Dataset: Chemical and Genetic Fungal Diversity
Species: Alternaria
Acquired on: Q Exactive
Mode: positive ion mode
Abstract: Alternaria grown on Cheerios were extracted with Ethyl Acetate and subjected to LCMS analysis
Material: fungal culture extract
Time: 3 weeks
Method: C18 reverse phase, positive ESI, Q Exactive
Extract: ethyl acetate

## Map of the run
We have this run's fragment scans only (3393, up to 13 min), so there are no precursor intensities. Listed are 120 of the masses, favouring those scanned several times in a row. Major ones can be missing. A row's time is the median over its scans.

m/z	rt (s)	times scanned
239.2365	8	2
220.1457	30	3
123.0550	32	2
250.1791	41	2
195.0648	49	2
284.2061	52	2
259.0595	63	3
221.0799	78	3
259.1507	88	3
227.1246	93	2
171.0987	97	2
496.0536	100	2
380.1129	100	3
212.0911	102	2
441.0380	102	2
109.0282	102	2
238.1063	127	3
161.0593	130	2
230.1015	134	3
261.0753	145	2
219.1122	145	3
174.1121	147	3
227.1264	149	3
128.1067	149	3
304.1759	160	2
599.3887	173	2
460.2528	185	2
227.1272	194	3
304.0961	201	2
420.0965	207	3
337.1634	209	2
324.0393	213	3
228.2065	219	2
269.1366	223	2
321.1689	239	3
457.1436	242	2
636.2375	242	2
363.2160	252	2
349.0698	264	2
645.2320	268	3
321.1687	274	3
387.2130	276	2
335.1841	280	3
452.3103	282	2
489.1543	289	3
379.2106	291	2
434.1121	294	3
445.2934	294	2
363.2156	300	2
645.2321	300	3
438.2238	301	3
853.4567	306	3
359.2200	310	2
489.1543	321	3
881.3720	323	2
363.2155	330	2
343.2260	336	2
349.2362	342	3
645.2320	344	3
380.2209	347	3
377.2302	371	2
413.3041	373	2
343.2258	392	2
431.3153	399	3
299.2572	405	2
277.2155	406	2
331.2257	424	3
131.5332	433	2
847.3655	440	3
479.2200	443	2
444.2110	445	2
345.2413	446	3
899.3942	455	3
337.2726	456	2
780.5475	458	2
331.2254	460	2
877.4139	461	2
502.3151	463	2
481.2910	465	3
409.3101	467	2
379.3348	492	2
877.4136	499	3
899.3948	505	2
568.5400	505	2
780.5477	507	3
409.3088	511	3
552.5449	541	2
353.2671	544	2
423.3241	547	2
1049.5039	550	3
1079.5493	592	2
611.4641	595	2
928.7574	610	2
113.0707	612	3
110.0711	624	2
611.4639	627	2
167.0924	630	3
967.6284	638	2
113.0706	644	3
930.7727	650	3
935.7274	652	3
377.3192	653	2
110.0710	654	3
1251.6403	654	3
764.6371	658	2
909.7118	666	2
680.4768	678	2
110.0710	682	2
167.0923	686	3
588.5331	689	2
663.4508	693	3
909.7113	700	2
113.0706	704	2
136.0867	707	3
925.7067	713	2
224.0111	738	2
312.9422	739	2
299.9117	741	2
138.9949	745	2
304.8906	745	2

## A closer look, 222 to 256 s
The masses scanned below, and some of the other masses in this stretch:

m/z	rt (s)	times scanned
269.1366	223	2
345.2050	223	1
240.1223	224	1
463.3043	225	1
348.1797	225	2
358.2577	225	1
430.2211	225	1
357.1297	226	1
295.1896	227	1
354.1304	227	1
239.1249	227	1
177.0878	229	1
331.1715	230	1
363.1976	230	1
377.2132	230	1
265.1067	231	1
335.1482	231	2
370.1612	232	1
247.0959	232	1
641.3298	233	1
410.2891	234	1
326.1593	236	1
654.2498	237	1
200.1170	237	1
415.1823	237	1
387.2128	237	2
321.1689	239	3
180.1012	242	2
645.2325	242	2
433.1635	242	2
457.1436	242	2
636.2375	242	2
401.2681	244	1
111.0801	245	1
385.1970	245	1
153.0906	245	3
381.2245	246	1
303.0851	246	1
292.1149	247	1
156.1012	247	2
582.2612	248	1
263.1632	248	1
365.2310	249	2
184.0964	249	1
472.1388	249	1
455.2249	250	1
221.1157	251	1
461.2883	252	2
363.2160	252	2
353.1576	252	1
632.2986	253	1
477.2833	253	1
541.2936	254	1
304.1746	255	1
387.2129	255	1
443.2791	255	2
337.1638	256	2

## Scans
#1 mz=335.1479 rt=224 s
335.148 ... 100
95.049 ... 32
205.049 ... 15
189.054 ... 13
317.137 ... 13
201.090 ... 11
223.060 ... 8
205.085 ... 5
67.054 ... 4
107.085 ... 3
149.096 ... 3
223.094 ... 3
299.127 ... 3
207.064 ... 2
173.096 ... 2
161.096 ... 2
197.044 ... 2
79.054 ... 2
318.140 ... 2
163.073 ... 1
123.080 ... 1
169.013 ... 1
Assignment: C18H23O6+; most likely C18H22O6 as [M+H]+. No structure assigned.
Assigned peaks: m/z 335.148 precursor; m/z 317.137 C18H21O5+ (loss of H2O); m/z 299.127 C18H19O4+ (loss of 2 H2O); m/z 223.060 C11H11O5+; m/z 207.064 C11H11O4+; m/z 205.085 C12H13O3+; m/z 205.049 C11H9O4+; m/z 201.090 C13H13O2+; m/z 197.044 C9H9O5+; m/z 189.054 C11H9O3+; m/z 173.096 C12H13O+; m/z 169.013 C7H5O5+; m/z 161.096 C11H13O+; m/z 149.096 C10H13O+; m/z 123.080 C8H11O+; m/z 107.085 C8H11+; m/z 95.049 C6H7O+; m/z 79.054 C6H7+; m/z 67.054 C5H7+

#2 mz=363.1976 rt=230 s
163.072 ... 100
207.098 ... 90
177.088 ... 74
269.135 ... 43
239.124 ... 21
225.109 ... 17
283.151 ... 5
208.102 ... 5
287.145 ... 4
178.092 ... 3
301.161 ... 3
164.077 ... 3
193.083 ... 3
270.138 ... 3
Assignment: C13H27N6O6+; most likely C13H26N6O6 as [M+H]+. No structure assigned. Class: Organonitrogen compounds.
Assigned peaks: m/z 287.145 C10H19N6O4+ (loss of C3H8O2); m/z 283.151 C11H19N6O3+; m/z 269.135 C10H17N6O3+; m/z 177.088 C7H9N6+; m/z 163.072 C6H7N6+
Structure candidates for C13H26N6O6 [M+H]+, most likely first: COCN(CO)c1nc(N(CO)COC)nc(N(COC)COC)n1 (46%); COCN(COC)c1nc(N(CO)CO)nc(N(COC)COC)n1 (23%); not listed (31%)

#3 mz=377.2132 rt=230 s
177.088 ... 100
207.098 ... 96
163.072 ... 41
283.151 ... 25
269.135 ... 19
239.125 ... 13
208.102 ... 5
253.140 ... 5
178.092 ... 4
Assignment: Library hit: COCN(CO)c1nc(N(COC)COC)nc(N(COC)COC)n1; C14H28N6O6; [M+H]+.
Assigned peaks: m/z 283.151 C11H19N6O3+; m/z 207.098 C8H11N6O+; m/z 177.088 C7H9N6+; m/z 163.072 C6H7N6+

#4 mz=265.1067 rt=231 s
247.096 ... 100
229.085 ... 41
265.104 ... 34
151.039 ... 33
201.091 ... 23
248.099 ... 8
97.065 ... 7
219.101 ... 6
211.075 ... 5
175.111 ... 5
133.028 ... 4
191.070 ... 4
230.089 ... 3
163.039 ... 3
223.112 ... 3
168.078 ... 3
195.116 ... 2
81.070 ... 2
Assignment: Composition C14H17O5+; not identified further.
Assigned peaks: m/z 265.104 precursor; m/z 247.096 C14H15O4+ (loss of H2O); m/z 229.085 C14H13O3+ (loss of 2 H2O); m/z 219.101 C13H15O3+ (loss of CH2O2); m/z 211.075 C14H11O2+ (loss of 3 H2O); m/z 201.091 C13H13O2+ (loss of CH2O2 + H2O); m/z 175.111 C12H15O+ (loss of C2H2O4); m/z 151.039 C8H7O3+; m/z 97.065 C6H9O+

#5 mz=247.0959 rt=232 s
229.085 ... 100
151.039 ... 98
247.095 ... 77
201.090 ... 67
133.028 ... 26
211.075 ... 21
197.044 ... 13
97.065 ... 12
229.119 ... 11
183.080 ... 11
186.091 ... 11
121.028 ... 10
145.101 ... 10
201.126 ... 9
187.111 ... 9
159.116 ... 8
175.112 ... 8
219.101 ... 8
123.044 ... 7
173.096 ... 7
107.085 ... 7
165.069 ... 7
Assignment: Composition C14H15O4+; not identified further.
Assigned peaks: m/z 247.095 precursor; m/z 229.085 C14H13O3+ (loss of H2O); m/z 219.101 C13H15O3+ (loss of CO); m/z 211.075 C14H11O2+ (loss of 2 H2O); m/z 201.090 C13H13O2+ (loss of CH2O2); m/z 183.080 C13H11O+ (loss of CH2O2 + H2O); m/z 175.112 C12H15O+ (loss of C2O3); m/z 173.096 C12H13O+ (loss of C2H2O3); m/z 165.069 C13H9+; m/z 159.116 C12H15+ (loss of C2O4); m/z 151.039 C8H7O3+ (loss of C6H8O); m/z 145.101 C11H13+; m/z 133.028 C8H5O2+; m/z 123.044 C7H7O2+; m/z 121.028 C7H5O2+; m/z 107.085 C8H11+; m/z 97.065 C6H9O+

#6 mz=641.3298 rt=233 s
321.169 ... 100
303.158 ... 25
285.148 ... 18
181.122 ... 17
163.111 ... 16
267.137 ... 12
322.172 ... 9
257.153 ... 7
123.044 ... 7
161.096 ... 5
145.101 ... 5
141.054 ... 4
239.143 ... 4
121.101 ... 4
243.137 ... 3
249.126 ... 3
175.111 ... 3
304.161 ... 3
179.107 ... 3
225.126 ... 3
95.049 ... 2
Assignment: Composition C36H49O10+; not identified further.
Assigned peaks: m/z 321.169 C18H25O5+; m/z 303.158 C18H23O4+; m/z 285.148 C18H21O3+; m/z 267.137 C18H19O2+; m/z 257.153 C17H21O2+; m/z 181.122 C11H17O2+; m/z 163.111 C11H15O+; m/z 161.096 C11H13O+; m/z 145.101 C11H13+; m/z 123.044 C7H7O2+

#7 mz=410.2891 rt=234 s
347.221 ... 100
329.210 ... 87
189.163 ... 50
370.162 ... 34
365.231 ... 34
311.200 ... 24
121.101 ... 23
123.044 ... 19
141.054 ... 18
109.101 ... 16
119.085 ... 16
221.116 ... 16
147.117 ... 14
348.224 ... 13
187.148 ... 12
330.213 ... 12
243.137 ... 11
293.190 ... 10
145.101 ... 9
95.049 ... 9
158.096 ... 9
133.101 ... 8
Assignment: C23H40NO5+; most likely C23H36O5 as [M+NH4]+. No structure assigned. Class: Prenol lipids.
Assigned peaks: m/z 365.231 C21H33O5+ (loss of C2H7N); m/z 347.221 C21H31O4+; m/z 329.210 C21H29O3+; m/z 311.200 C21H27O2+; m/z 293.190 C21H25O+; m/z 221.116 C13H17O3+; m/z 189.163 C14H21+; m/z 187.148 C14H19+; m/z 158.096 C11H12N+; m/z 147.117 C11H15+; m/z 145.101 C11H13+; m/z 141.054 C7H9O3+; m/z 133.101 C10H13+; m/z 123.044 C7H7O2+; m/z 121.101 C9H13+; m/z 119.085 C9H11+; m/z 109.101 C8H13+; m/z 95.049 C6H7O+

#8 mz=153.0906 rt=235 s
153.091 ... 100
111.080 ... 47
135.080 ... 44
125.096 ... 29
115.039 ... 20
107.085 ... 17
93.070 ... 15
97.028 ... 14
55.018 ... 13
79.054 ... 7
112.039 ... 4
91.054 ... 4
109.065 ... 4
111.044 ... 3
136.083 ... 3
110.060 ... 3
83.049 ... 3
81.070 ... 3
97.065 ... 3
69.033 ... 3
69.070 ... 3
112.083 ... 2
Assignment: Composition C9H13O2+; not identified further.
Assigned peaks: m/z 153.091 precursor; m/z 135.080 C9H11O+ (loss of H2O); m/z 125.096 C8H13O+ (loss of CO); m/z 111.080 C7H11O+ (loss of C2H2O); m/z 111.044 C6H7O2+ (loss of C3H6); m/z 109.065 C7H9O+ (loss of C2H4O); m/z 107.085 C8H11+ (loss of CH2O2); m/z 97.065 C6H9O+ (loss of C3H4O); m/z 97.028 C5H5O2+ (loss of C4H8); m/z 93.070 C7H9+ (loss of C2H4O2); m/z 91.054 C7H7+ (loss of C2H6O2); m/z 83.049 C5H7O+ (loss of C4H6O); m/z 81.070 C6H9+ (loss of C3H4O2); m/z 79.054 C6H7+ (loss of C3H6O2); m/z 69.070 C5H9+ (loss of C4H4O2); m/z 69.033 C4H5O+ (loss of C5H8O); m/z 55.018 C3H3O+ (loss of C6H10O)

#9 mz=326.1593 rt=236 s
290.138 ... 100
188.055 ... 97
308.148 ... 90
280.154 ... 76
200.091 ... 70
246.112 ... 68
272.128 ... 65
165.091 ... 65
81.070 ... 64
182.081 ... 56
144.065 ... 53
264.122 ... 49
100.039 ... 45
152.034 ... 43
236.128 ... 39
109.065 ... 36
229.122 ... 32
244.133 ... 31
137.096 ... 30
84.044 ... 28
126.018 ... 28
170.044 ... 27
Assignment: C16H24NO6+; most likely C16H23NO6 as [M+H]+. No structure assigned.
Assigned peaks: m/z 308.148 C16H22NO5+ (loss of H2O); m/z 290.138 C16H20NO4+ (loss of 2 H2O); m/z 280.154 C15H22NO4+ (loss of CH2O2); m/z 272.128 C16H18NO3+ (loss of 3 H2O); m/z 264.122 C14H18NO4+ (loss of C2H6O2); m/z 246.112 C14H16NO3+; m/z 244.133 C15H18NO2+; m/z 236.128 C13H18NO3+ (loss of C3H6O3); m/z 229.122 C15H17O2+; m/z 200.091 C9H14NO4+; m/z 188.055 C7H10NO5+; m/z 182.081 C9H12NO3+; m/z 170.044 C7H8NO4+; m/z 165.091 C10H13O2+; m/z 152.034 C7H6NO3+; m/z 144.065 C6H10NO3+; m/z 137.096 C9H13O+; m/z 126.018 C5H4NO3+; m/z 109.065 C7H9O+; m/z 100.039 C4H6NO2+; m/z 84.044 C4H6NO+; m/z 81.070 C6H9+

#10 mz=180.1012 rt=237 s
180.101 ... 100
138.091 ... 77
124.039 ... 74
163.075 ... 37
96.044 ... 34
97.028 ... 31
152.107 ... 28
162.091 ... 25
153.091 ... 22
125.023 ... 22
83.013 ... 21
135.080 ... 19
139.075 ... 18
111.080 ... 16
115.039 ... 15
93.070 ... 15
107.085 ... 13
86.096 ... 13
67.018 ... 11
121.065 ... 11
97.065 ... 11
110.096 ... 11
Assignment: Ion formula probably C10H14NO2+.
Assigned peaks: m/z 180.101 precursor; m/z 163.075 C10H11O2+ (loss of NH3); m/z 162.091 C10H12NO+ (loss of H2O); m/z 153.091 C9H13O2+ (loss of HCN); m/z 152.107 C9H14NO+ (loss of CO); m/z 139.075 C8H11O2+ (loss of C2H3N); m/z 138.091 C8H12NO+ (loss of C2H2O); m/z 135.080 C9H11O+ (loss of CH3NO); m/z 124.039 C6H6NO2+ (loss of C4H8); m/z 121.065 C8H9O+ (loss of C2H5NO); m/z 111.080 C7H11O+ (loss of C3H3NO); m/z 110.096 C7H12N+ (loss of C3H2O2); m/z 107.085 C8H11+ (loss of C2H3NO2); m/z 97.065 C6H9O+ (loss of C4H5NO); m/z 97.028 C5H5O2+ (loss of C5H9N); m/z 96.044 C5H6NO+ (loss of C5H8O); m/z 93.070 C7H9+ (loss of C3H5NO2); m/z 83.013 C4H3O2+ (loss of C6H11N); m/z 67.018 C4H3O+

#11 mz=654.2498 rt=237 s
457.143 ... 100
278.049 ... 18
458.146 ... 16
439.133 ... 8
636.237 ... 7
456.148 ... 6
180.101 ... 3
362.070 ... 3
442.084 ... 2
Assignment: Formula only (level 4): C28H34F3N7O8, [M+H]+.
Assigned peaks: m/z 636.237 C28H33F3N7O7+ (loss of H2O); m/z 456.148 C19H21F3N5O5+

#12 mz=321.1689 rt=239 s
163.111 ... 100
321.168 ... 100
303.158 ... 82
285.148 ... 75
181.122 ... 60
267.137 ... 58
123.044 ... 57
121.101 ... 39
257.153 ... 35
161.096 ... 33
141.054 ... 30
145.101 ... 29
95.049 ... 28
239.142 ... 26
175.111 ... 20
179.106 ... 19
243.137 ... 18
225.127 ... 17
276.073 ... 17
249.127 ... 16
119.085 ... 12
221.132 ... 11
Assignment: C18H25O5+; most likely C18H24O5 as [M+H]+. No structure assigned.
Assigned peaks: m/z 321.168 precursor; m/z 303.158 C18H23O4+ (loss of H2O); m/z 285.148 C18H21O3+ (loss of 2 H2O); m/z 267.137 C18H19O2+ (loss of 3 H2O); m/z 257.153 C17H21O2+ (loss of CH2O2 + H2O); m/z 249.127 C18H17O+; m/z 243.137 C16H19O2+ (loss of C2H6O3); m/z 239.142 C17H19O+; m/z 225.127 C16H17O+; m/z 221.132 C17H17+; m/z 181.122 C11H17O2+; m/z 179.106 C11H15O2+; m/z 175.111 C12H15O+; m/z 163.111 C11H15O+; m/z 161.096 C11H13O+; m/z 145.101 C11H13+; m/z 141.054 C7H9O3+; m/z 123.044 C7H7O2+; m/z 121.101 C9H13+; m/z 119.085 C9H11+; m/z 95.049 C6H7O+
Structure candidates for C18H24O5 [M+H]+, most likely first: CC12CCC3C(CCC4(O)C(O)C(=O)C=CC34O)C1CCC2=O (4%); Tricycloalternarene L, CC(CCC(=O)O)C1=CCC2(C)OC3=C(CC12)C(=O)CCC3O (3%); Tricycloalternarene a, CC(CCC(=O)O)C1=CCC2(C)OC3=C(CC12)C(=O)C(O)CC3 (3%); not listed (90%)

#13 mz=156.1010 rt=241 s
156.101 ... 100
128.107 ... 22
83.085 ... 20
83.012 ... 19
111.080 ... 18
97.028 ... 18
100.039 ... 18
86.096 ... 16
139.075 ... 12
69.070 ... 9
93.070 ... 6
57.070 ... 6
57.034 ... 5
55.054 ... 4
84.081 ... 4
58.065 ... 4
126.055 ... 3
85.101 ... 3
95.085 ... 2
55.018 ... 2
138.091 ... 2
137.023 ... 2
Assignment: C8H14NO2+; most likely C8H13NO2 as [M+H]+. No structure assigned.
Assigned peaks: m/z 156.101 precursor; m/z 139.075 C8H11O2+ (loss of NH3); m/z 138.091 C8H12NO+ (loss of H2O); m/z 128.107 C7H14NO+ (loss of CO); m/z 126.055 C6H8NO2+ (loss of C2H6); m/z 111.080 C7H11O+ (loss of CH3NO); m/z 100.039 C4H6NO2+ (loss of C4H8); m/z 97.028 C5H5O2+ (loss of C3H9N); m/z 95.085 C7H11+ (loss of CH3NO2); m/z 93.070 C7H9+ (loss of CH5NO2); m/z 86.096 C5H12N+ (loss of C3H2O2); m/z 85.101 C6H13+ (loss of C2HNO2); m/z 84.081 C5H10N+ (loss of C3H4O2); m/z 83.085 C6H11+ (loss of C2H3NO2); m/z 83.012 C4H3O2+ (loss of C4H11N); m/z 69.070 C5H9+ (loss of C3H5NO2); m/z 58.065 C3H8N+ (loss of C5H6O2); m/z 57.070 C4H9+ (loss of C4H5NO2); m/z 57.034 C3H5O+ (loss of C5H9NO); m/z 55.054 C4H7+; m/z 55.018 C3H3O+
Structure candidates for C8H13NO2 [M+H]+, most likely first: Bemegride, CCC1(C)CC(=O)NC(=O)C1 (9%); 3-hydroxy-2-(2-methylpropyl)-1,2-dihydropyrrol-5-one, CC(C)CC1NC(=O)C=C1O (9%); 3-butan-2-ylpyrrolidine-2,5-dione, CCC(C)C1CC(=O)NC1=O (9%); not listed (73%)

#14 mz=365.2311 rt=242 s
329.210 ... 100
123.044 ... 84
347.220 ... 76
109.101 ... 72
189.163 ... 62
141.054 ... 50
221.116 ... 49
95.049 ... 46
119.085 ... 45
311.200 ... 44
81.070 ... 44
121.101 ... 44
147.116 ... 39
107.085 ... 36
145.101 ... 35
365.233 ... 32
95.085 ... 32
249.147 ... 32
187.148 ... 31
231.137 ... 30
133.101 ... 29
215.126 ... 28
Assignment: Composition C21H33O5+; not identified further.
Assigned peaks: m/z 365.233 precursor; m/z 347.220 C21H31O4+ (loss of H2O); m/z 329.210 C21H29O3+ (loss of 2 H2O); m/z 311.200 C21H27O2+ (loss of 3 H2O); m/z 249.147 C15H21O3+; m/z 231.137 C15H19O2+; m/z 221.116 C13H17O3+; m/z 215.126 C11H19O4+; m/z 189.163 C14H21+; m/z 187.148 C14H19+; m/z 147.116 C11H15+; m/z 145.101 C11H13+; m/z 141.054 C7H9O3+; m/z 133.101 C10H13+; m/z 123.044 C7H7O2+; m/z 121.101 C9H13+; m/z 119.085 C9H11+; m/z 109.101 C8H13+; m/z 107.085 C8H11+; m/z 95.085 C7H11+; m/z 95.049 C6H7O+; m/z 81.070 C6H9+

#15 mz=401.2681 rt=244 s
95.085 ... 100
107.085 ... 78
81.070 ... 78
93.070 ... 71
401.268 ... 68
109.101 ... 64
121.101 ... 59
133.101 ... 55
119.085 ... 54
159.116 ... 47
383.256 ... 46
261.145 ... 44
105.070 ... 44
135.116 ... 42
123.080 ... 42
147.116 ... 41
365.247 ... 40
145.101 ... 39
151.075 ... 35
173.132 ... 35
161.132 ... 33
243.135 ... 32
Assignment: Composition C25H37O4+; not identified further.
Assigned peaks: m/z 401.268 precursor; m/z 383.256 C25H35O3+ (loss of H2O); m/z 365.247 C25H33O2+ (loss of 2 H2O); m/z 173.132 C13H17+; m/z 161.132 C12H17+; m/z 159.116 C12H15+; m/z 151.075 C9H11O2+; m/z 147.116 C11H15+; m/z 145.101 C11H13+; m/z 135.116 C10H15+; m/z 133.101 C10H13+; m/z 123.080 C8H11O+; m/z 121.101 C9H13+; m/z 119.085 C9H11+; m/z 109.101 C8H13+; m/z 107.085 C8H11+; m/z 105.070 C8H9+; m/z 95.085 C7H11+; m/z 93.070 C7H9+; m/z 81.070 C6H9+

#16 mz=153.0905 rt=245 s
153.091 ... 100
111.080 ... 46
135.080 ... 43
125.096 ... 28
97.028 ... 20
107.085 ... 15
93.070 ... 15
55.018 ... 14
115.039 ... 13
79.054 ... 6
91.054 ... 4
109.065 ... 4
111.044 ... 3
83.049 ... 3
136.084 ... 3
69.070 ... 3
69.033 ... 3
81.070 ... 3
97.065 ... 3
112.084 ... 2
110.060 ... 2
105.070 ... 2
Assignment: Composition C9H13O2+; not identified further.
Assigned peaks: m/z 153.091 precursor; m/z 135.080 C9H11O+ (loss of H2O); m/z 125.096 C8H13O+ (loss of CO); m/z 111.080 C7H11O+ (loss of C2H2O); m/z 111.044 C6H7O2+ (loss of C3H6); m/z 109.065 C7H9O+ (loss of C2H4O); m/z 107.085 C8H11+ (loss of CH2O2); m/z 105.070 C8H9+ (loss of CH4O2); m/z 97.065 C6H9O+ (loss of C3H4O); m/z 97.028 C5H5O2+ (loss of C4H8); m/z 93.070 C7H9+ (loss of C2H4O2); m/z 91.054 C7H7+ (loss of C2H6O2); m/z 83.049 C5H7O+ (loss of C4H6O); m/z 81.070 C6H9+ (loss of C3H4O2); m/z 79.054 C6H7+ (loss of C3H6O2); m/z 69.070 C5H9+ (loss of C4H4O2); m/z 69.033 C4H5O+ (loss of C5H8O); m/z 55.018 C3H3O+ (loss of C6H10O)

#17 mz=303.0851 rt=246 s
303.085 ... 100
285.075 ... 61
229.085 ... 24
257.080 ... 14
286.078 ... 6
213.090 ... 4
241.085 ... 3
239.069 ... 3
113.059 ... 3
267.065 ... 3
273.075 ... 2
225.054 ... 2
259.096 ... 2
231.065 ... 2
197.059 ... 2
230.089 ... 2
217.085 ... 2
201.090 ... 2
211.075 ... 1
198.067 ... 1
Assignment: Composition C16H15O6+; not identified further.
Assigned peaks: m/z 303.085 precursor; m/z 285.075 C16H13O5+ (loss of H2O); m/z 273.075 C15H13O5+ (loss of CH2O); m/z 267.065 C16H11O4+ (loss of 2 H2O); m/z 257.080 C15H13O4+ (loss of CH2O2); m/z 241.085 C15H13O3+ (loss of CH2O3); m/z 239.069 C15H11O3+ (loss of CH2O2 + H2O); m/z 229.085 C14H13O3+ (loss of C2H2O3); m/z 213.090 C14H13O2+ (loss of C2H2O4); m/z 113.059 C6H9O2+

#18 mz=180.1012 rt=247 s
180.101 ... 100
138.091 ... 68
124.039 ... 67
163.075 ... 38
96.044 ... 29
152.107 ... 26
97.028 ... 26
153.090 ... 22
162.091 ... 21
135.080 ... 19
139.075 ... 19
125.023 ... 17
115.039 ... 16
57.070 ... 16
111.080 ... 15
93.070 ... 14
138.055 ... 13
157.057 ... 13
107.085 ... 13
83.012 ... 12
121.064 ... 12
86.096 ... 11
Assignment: Ion formula probably C10H14NO2+.
Assigned peaks: m/z 180.101 precursor; m/z 163.075 C10H11O2+ (loss of NH3); m/z 162.091 C10H12NO+ (loss of H2O); m/z 153.090 C9H13O2+ (loss of HCN); m/z 152.107 C9H14NO+ (loss of CO); m/z 139.075 C8H11O2+ (loss of C2H3N); m/z 138.091 C8H12NO+ (loss of C2H2O); m/z 138.055 C7H8NO2+ (loss of C3H6); m/z 135.080 C9H11O+ (loss of CH3NO); m/z 124.039 C6H6NO2+ (loss of C4H8); m/z 121.064 C8H9O+ (loss of C2H5NO); m/z 111.080 C7H11O+ (loss of C3H3NO); m/z 107.085 C8H11+ (loss of C2H3NO2); m/z 97.028 C5H5O2+ (loss of C5H9N); m/z 96.044 C5H6NO+ (loss of C5H8O); m/z 93.070 C7H9+ (loss of C3H5NO2); m/z 83.012 C4H3O2+ (loss of C6H11N); m/z 57.070 C4H9+

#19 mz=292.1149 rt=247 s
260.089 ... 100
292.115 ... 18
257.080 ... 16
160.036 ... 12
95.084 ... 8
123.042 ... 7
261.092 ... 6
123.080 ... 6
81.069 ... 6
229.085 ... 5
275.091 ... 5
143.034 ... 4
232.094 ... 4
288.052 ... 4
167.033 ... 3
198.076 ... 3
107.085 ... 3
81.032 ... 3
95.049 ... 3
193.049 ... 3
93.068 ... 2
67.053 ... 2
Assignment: C13H19NNaO5+; most likely C13H19NO5 as [M+Na]+. No structure assigned.
Assigned peaks: m/z 292.115 precursor; m/z 260.089 C12H15NNaO4+ (loss of CH4O); m/z 232.094 C11H15NNaO3+ (loss of C2H4O2); m/z 160.036 C7H7NNaO2+; m/z 143.034 C6H7O4+; m/z 123.080 C8H11O+; m/z 123.042 C5H8NaO2+

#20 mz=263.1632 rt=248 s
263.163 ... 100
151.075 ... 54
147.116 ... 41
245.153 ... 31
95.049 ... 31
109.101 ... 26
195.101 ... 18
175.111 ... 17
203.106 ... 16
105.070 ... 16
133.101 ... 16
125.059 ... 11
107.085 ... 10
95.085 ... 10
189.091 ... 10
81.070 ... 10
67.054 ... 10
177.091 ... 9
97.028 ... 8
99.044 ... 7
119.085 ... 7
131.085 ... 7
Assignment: Composition C16H23O3+; not identified further.
Assigned peaks: m/z 263.163 precursor; m/z 245.153 C16H21O2+ (loss of H2O); m/z 203.106 C13H15O2+ (loss of C3H8O); m/z 195.101 C11H15O3+ (loss of C5H8); m/z 189.091 C12H13O2+ (loss of C4H10O); m/z 177.091 C11H13O2+ (loss of C5H10O); m/z 175.111 C12H15O+ (loss of C4H8O2); m/z 151.075 C9H11O2+; m/z 147.116 C11H15+; m/z 133.101 C10H13+; m/z 131.085 C10H11+; m/z 125.059 C7H9O2+; m/z 119.085 C9H11+; m/z 109.101 C8H13+; m/z 107.085 C8H11+; m/z 105.070 C8H9+; m/z 99.044 C5H7O2+; m/z 97.028 C5H5O2+; m/z 95.085 C7H11+; m/z 95.049 C6H7O+; m/z 81.070 C6H9+; m/z 67.054 C5H7+
Structure candidates for C16H24O4 [M+H-H2O]+, most likely first: CC1CCCC=CC2CC(O)CC2C(O)C=CC(=O)O1 (28%); not listed (72%)

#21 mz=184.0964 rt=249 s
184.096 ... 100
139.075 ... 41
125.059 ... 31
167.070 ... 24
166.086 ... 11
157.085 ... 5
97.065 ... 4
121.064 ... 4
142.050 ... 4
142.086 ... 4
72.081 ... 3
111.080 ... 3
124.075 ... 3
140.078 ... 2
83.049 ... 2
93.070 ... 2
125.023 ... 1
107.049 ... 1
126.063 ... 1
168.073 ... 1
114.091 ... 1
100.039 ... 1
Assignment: C9H14NO3+; most likely C9H13NO3 as [M+H]+. No structure assigned.
Assigned peaks: m/z 184.096 precursor; m/z 167.070 C9H11O3+ (loss of NH3); m/z 166.086 C9H12NO2+ (loss of H2O); m/z 157.085 C8H13O3+ (loss of HCN); m/z 142.086 C7H12NO2+ (loss of C2H2O); m/z 142.050 C6H8NO3+ (loss of C3H6); m/z 139.075 C8H11O2+ (loss of CH3NO); m/z 125.059 C7H9O2+ (loss of C2H5NO); m/z 124.075 C7H10NO+ (loss of C2H4O2); m/z 121.064 C8H9O+ (loss of CH5NO2); m/z 111.080 C7H11O+ (loss of C2H3NO2); m/z 97.065 C6H9O+ (loss of C3H5NO2); m/z 83.049 C5H7O+; m/z 72.081 C4H10N+
Structure candidates for C9H13NO3 [M+H]+, most likely first: 3-Aipta, CC(=O)C1=C(O)C(C(C)C)NC1=O (15%); not listed (85%)

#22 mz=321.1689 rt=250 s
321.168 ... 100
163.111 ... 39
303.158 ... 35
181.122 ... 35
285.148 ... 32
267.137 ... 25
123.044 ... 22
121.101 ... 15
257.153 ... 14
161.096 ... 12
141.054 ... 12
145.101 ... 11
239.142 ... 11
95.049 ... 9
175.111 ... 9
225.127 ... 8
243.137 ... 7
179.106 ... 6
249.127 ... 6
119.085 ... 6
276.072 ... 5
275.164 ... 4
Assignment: C18H25O5+; most likely C18H24O5 as [M+H]+. No structure assigned.
Assigned peaks: m/z 321.168 precursor; m/z 303.158 C18H23O4+ (loss of H2O); m/z 285.148 C18H21O3+ (loss of 2 H2O); m/z 275.164 C17H23O3+ (loss of CH2O2); m/z 267.137 C18H19O2+ (loss of 3 H2O); m/z 257.153 C17H21O2+ (loss of CH2O2 + H2O); m/z 249.127 C18H17O+; m/z 243.137 C16H19O2+ (loss of C2H6O3); m/z 239.142 C17H19O+; m/z 225.127 C16H17O+; m/z 181.122 C11H17O2+; m/z 179.106 C11H15O2+; m/z 175.111 C12H15O+; m/z 163.111 C11H15O+; m/z 161.096 C11H13O+; m/z 145.101 C11H13+; m/z 141.054 C7H9O3+; m/z 123.044 C7H7O2+; m/z 121.101 C9H13+; m/z 119.085 C9H11+; m/z 95.049 C6H7O+
Structure candidates for C18H24O5 [M+H]+, most likely first: CC12CCC3C(CCC4(O)C(O)C(=O)C=CC34O)C1CCC2=O (4%); Tricycloalternarene L, CC(CCC(=O)O)C1=CCC2(C)OC3=C(CC12)C(=O)CCC3O (3%); Tricycloalternarene a, CC(CCC(=O)O)C1=CCC2(C)OC3=C(CC12)C(=O)C(O)CC3 (3%); not listed (90%)

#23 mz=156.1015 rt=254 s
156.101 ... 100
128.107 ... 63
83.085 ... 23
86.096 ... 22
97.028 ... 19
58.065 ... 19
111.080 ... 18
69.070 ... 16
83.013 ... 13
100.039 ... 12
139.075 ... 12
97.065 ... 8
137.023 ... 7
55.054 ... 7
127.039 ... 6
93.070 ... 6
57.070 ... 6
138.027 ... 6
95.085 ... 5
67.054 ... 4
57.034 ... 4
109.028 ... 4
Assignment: Level 3: C8H13NO2 | [M+H]+ | Bemegride or isomer | CCC1(C)CC(=O)NC(=O)C1. Compound class: Organoheterocyclic compounds / Piperidines.
Assigned peaks: m/z 156.101 precursor; m/z 139.075 C8H11O2+ (loss of NH3); m/z 128.107 C7H14NO+ (loss of CO); m/z 111.080 C7H11O+ (loss of CH3NO); m/z 97.065 C6H9O+ (loss of C2H5NO); m/z 93.070 C7H9+ (loss of CH5NO2); m/z 86.096 C5H12N+ (loss of C3H2O2); m/z 83.085 C6H11+ (loss of C2H3NO2); m/z 69.070 C5H9+ (loss of C3H5NO2); m/z 67.054 C5H7+ (loss of C3H7NO2); m/z 57.070 C4H9+ (loss of C4H5NO2); m/z 55.054 C4H7+

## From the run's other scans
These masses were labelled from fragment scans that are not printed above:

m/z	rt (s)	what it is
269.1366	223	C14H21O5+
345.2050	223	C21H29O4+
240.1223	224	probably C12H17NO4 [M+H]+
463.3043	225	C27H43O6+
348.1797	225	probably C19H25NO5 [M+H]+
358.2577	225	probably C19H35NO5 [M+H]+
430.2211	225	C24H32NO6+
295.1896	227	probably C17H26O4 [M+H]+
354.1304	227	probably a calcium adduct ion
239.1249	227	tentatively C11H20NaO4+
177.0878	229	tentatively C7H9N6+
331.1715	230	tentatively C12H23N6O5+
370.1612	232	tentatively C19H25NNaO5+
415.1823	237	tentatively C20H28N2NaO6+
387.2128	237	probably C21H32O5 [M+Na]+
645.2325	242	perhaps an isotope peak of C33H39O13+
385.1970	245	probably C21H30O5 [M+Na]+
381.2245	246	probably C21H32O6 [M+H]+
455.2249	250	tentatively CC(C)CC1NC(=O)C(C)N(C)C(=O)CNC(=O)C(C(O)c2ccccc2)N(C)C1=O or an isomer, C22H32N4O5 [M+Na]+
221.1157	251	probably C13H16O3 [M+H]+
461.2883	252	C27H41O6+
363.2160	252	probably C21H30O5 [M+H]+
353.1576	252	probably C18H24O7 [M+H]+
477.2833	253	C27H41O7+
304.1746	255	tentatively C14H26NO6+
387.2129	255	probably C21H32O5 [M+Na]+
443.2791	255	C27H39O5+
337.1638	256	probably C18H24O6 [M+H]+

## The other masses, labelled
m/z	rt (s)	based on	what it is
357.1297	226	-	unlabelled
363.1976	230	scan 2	probably C13H26N6O6 [M+H]+
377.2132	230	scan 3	putatively COCN(CO)c1nc(N(COC)COC)nc(N(COC)COC)n1, C14H28N6O6 [M+H]+, usually a lab contaminant
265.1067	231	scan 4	C14H17O5+
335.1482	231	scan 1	probably C18H22O6 [M+H]+
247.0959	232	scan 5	C14H15O4+
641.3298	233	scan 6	C36H49O10+
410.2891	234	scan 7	probably C23H36O5 [M+NH4]+
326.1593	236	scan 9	probably C16H23NO6 [M+H]+
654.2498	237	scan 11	probably C28H34F3N7O8 [M+H]+
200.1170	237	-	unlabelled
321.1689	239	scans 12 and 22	probably C18H24O5 [M+H]+
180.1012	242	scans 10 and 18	tentatively C10H14NO2+
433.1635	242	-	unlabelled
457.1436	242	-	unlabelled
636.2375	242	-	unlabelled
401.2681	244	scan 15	C25H37O4+
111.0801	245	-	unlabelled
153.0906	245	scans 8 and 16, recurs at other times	C9H13O2+ (perhaps background, or a peak's tail)
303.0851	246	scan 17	C16H15O6+
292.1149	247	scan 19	probably C13H19NO5 [M+Na]+
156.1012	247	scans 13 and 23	tentatively Bemegride or an isomer, C8H13NO2 [M+H]+
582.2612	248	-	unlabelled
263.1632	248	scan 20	C16H23O3+
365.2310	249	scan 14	C21H33O5+
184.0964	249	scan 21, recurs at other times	probably C9H13NO3 [M+H]+ (perhaps background, or a peak's tail)
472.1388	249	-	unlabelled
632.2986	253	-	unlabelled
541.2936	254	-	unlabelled